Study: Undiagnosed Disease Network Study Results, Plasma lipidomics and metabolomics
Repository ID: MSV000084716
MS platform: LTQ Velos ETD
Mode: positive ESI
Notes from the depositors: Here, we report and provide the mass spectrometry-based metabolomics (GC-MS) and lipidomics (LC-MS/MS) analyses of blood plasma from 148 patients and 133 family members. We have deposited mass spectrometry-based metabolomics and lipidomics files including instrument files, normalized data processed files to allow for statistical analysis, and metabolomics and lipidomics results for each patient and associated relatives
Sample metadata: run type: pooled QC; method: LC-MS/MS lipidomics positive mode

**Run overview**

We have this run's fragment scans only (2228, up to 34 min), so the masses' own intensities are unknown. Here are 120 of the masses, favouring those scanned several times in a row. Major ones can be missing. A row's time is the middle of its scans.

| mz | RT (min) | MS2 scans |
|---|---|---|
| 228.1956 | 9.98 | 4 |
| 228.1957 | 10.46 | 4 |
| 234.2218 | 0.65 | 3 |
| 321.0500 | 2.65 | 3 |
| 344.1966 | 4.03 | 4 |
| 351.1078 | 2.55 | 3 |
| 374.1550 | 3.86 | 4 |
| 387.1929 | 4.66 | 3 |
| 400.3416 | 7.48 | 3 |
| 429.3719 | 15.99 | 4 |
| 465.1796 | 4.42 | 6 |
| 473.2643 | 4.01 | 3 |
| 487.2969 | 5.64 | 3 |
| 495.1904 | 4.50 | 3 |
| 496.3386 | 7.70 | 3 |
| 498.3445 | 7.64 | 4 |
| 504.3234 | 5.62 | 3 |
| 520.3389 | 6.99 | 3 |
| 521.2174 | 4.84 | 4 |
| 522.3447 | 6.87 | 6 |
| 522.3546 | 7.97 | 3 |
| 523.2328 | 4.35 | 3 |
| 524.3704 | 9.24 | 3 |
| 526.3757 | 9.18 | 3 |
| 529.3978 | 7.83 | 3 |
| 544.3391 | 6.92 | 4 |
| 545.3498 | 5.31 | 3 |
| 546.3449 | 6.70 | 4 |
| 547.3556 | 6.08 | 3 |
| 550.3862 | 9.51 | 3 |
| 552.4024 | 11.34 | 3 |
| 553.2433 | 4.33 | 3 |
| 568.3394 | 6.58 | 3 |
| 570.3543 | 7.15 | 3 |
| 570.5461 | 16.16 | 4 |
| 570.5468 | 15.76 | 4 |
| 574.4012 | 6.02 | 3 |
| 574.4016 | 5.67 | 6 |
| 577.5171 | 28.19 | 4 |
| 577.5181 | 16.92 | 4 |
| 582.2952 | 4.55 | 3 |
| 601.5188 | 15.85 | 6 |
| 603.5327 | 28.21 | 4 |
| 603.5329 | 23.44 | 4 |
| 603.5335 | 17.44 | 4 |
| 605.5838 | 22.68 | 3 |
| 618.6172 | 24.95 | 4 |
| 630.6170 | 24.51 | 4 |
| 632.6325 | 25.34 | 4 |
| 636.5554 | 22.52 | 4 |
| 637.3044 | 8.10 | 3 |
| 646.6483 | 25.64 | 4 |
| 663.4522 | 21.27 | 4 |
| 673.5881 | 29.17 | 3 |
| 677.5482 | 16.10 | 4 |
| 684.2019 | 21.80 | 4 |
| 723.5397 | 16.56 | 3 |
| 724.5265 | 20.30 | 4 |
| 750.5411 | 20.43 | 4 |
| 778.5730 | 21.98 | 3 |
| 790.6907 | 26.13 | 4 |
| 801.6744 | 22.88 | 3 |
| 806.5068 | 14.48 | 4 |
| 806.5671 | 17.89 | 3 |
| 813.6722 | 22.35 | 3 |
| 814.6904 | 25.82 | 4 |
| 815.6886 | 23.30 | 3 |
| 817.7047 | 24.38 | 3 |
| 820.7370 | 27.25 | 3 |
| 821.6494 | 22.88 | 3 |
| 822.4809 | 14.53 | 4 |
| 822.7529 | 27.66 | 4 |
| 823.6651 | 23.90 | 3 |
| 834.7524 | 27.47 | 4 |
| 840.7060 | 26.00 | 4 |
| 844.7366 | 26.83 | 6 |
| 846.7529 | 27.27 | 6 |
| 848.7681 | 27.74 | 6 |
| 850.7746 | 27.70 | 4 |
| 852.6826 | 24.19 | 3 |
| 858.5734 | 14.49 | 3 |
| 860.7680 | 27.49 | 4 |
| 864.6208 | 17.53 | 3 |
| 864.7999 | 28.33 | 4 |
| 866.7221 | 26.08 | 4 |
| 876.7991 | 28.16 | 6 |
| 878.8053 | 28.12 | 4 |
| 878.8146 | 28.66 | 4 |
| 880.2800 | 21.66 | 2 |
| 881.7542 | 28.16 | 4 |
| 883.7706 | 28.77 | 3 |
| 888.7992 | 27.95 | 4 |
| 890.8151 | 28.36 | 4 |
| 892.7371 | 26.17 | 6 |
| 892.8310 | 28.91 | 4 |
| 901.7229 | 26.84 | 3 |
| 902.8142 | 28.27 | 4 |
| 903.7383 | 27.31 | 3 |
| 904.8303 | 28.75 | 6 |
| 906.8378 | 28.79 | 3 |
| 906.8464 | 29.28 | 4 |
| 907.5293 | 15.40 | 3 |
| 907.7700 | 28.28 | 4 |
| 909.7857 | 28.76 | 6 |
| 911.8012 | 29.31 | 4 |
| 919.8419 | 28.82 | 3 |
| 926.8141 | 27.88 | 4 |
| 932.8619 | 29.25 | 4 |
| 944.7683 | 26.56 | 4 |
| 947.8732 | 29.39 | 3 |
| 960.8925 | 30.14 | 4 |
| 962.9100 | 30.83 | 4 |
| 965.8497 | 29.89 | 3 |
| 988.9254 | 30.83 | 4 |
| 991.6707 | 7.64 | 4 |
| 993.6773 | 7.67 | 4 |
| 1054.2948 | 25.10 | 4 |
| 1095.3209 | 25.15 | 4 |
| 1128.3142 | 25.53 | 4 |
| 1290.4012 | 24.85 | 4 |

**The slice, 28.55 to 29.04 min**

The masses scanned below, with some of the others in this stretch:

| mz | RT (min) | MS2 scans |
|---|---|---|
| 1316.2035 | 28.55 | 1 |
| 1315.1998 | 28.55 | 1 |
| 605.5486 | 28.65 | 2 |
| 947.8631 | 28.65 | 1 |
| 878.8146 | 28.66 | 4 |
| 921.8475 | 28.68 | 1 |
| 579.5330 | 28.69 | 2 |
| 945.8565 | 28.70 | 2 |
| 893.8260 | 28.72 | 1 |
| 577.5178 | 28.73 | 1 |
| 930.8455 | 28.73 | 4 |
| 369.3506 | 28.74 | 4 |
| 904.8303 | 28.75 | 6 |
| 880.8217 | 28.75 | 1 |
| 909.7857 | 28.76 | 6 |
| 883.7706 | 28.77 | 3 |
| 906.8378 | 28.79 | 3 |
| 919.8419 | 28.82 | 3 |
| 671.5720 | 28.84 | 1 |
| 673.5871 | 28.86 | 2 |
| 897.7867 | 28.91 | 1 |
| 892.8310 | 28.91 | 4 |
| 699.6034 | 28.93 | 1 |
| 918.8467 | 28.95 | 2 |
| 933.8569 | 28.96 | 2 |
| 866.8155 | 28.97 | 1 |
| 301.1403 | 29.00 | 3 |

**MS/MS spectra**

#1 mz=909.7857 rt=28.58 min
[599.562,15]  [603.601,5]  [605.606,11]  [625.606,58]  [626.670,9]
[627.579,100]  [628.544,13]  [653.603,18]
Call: Composition C57H106NaO6+; not identified further. A better scan would help confirm this.

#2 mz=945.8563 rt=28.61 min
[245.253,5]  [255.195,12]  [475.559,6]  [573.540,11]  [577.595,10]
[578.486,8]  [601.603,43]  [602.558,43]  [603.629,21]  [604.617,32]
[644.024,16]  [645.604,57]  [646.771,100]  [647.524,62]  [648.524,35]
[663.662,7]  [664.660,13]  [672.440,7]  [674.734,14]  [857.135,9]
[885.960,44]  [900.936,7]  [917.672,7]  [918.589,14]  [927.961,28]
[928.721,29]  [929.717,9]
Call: Best ion formula, uncertain: C59H113N2O6+. Another ion of the same compound would help confirm this.

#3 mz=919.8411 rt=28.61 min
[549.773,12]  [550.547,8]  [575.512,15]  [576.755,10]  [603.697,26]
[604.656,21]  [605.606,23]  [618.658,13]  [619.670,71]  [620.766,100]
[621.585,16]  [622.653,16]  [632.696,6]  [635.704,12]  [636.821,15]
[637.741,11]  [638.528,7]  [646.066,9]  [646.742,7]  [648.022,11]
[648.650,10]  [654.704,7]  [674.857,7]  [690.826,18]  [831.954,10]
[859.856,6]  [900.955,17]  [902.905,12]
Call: Best ion formula, uncertain: C57H111N2O6+. Another ion of the same compound would help confirm this.

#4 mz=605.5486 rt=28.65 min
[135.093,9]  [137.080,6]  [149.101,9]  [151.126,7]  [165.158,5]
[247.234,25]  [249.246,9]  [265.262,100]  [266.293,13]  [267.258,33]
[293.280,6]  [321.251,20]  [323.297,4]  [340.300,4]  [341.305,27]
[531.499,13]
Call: Best ion formula, uncertain: C39H73O4+.

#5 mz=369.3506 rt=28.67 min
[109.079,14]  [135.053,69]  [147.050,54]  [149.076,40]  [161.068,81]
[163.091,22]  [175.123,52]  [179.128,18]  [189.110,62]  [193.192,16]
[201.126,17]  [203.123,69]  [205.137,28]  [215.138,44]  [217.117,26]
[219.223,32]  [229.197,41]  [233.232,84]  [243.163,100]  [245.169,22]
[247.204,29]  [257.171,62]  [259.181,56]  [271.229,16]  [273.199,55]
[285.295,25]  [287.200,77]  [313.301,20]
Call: Composition C27H45+; not identified further. A better scan would help confirm this. Much of the strong signal is not assigned to this ion.

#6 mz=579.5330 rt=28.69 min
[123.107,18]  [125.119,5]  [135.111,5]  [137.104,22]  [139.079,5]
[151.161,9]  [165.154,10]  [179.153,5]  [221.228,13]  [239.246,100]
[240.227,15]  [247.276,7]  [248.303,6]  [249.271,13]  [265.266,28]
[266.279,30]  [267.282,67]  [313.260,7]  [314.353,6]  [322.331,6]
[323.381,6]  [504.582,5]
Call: Composition C37H71O4+; not identified further. A better scan would help confirm this.

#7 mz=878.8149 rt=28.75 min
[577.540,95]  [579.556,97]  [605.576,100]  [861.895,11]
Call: Composition C55H108NO6+; not identified further. A better scan would help confirm this.

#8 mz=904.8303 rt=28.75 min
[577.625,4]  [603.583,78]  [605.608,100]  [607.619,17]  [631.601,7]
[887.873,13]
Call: Best ion formula, uncertain: C57H110NO6+. A better scan would help confirm this.

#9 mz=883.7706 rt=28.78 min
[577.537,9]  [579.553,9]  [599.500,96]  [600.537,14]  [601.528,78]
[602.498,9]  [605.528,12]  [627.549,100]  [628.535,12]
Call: Composition C55H104NaO6+; not identified further. A better scan would help confirm this.

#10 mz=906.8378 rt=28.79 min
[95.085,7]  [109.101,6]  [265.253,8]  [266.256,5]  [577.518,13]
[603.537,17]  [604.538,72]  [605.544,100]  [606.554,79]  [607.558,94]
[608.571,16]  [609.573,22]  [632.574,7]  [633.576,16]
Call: Best ion formula, uncertain: C57H110NO6+. The selected precursor is its M+2 isotope peak.

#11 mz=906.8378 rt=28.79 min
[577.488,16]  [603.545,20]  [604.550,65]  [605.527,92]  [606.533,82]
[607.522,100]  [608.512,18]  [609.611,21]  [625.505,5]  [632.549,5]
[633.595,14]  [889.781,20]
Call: Composition C57H110NO6+; not identified further. The selected precursor is its M+2 isotope peak.

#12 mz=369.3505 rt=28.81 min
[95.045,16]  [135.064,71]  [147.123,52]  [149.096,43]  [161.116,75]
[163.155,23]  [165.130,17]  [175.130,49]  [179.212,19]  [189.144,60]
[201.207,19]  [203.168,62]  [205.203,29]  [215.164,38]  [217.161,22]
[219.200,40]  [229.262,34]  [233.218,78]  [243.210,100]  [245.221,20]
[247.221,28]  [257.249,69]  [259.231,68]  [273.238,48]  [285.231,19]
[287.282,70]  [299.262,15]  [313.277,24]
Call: Best ion formula, uncertain: C27H45+. Much of the strong signal is not assigned to this ion.

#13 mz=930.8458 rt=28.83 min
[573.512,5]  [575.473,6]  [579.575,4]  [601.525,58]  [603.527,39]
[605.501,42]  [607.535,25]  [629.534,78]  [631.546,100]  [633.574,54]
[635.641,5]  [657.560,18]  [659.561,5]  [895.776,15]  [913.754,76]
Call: Composition C59H112NO6+; not identified further.

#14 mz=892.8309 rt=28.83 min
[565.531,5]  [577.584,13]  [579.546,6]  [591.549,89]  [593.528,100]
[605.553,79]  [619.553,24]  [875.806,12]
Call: Composition C56H110NO6+; not identified further. A better scan would help confirm this. Much of the strong signal is not assigned to this ion.

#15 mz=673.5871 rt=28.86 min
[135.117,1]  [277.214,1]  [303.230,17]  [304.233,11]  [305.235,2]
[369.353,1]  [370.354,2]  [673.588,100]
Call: C45H78NaO2+; most likely C45H78O2 as [M+Na]+. No structure assigned. Confidence 0.76. Class: Steroids and steroid derivatives. A better scan would help confirm this.
Peak assignments:
- 673.588 = precursor
- 369.353 = C27H45+
- 303.230 = C18H32NaO2+
- 277.214 = C16H30NaO2+
- 135.117 = C10H15+

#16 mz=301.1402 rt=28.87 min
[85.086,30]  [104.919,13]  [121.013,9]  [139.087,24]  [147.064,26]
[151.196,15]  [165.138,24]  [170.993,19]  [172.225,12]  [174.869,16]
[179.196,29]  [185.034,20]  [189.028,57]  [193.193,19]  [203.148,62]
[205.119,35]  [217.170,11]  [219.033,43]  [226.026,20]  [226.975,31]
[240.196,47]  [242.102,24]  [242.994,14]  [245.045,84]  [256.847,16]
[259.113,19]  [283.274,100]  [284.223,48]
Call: Composition C16H22NaO4+; not identified further. A better scan would help confirm this. Much of the strong signal is not assigned to this ion.

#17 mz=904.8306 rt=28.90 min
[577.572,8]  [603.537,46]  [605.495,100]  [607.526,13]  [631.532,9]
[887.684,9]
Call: Composition C57H110NO6+; not identified further. Much of the strong signal is not assigned to this ion.

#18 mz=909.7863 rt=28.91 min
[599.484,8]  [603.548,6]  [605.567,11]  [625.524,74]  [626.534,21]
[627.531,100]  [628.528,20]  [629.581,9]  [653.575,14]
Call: Composition C57H106NaO6+; not identified further. A better scan would help confirm this.

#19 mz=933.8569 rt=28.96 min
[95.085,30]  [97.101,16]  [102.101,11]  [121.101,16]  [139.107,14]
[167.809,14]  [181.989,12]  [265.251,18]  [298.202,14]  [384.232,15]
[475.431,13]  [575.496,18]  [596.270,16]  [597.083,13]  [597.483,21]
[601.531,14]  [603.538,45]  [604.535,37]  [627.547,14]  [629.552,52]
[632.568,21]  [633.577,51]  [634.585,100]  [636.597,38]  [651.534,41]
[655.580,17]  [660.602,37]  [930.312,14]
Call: Best ion formula, uncertain: C58H113N2O6+. A better scan would help confirm this.

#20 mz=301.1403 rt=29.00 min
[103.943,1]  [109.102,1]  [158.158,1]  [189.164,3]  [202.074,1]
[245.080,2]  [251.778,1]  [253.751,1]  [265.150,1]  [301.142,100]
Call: C16H22NaO4+; most likely C16H22O4 as [M+Na]+. No structure assigned.

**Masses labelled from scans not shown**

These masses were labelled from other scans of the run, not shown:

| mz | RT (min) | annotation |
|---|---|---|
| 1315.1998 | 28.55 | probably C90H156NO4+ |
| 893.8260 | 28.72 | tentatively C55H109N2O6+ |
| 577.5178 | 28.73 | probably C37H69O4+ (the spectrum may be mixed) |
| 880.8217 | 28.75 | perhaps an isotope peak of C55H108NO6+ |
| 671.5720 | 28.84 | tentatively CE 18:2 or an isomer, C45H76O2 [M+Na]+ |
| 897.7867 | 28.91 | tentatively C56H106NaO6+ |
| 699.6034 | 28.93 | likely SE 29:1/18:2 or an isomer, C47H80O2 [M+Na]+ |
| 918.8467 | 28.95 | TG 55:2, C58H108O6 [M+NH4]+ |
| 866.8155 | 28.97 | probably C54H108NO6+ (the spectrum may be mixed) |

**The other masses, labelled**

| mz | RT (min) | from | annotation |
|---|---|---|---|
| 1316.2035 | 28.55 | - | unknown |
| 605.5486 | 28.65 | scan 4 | tentatively C39H73O4+ |
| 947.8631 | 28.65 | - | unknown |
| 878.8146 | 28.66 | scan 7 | probably C55H108NO6+ |
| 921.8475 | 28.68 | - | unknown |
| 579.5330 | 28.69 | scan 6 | probably C37H71O4+ |
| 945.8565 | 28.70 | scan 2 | tentatively C59H113N2O6+ |
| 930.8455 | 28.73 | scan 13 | probably C59H112NO6+ |
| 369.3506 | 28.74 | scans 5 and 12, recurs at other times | probably C27H45+ (the spectrum may be mixed) (perhaps background, or a peak's tail) |
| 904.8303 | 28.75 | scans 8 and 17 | tentatively C57H110NO6+ |
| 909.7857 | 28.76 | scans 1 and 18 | probably C57H106NaO6+ |
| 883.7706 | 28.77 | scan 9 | probably C55H104NaO6+ |
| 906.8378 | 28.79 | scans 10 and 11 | perhaps an isotope peak of C57H110NO6+ |
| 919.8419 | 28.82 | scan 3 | tentatively C57H111N2O6+ |
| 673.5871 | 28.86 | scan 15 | probably C45H78O2 [M+Na]+ |
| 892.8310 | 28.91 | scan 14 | probably C56H110NO6+ (the spectrum may be mixed) |
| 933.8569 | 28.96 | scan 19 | tentatively C58H113N2O6+ |
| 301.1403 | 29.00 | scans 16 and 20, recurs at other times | probably C16H22O4 [M+Na]+ (perhaps background, or a peak's tail) |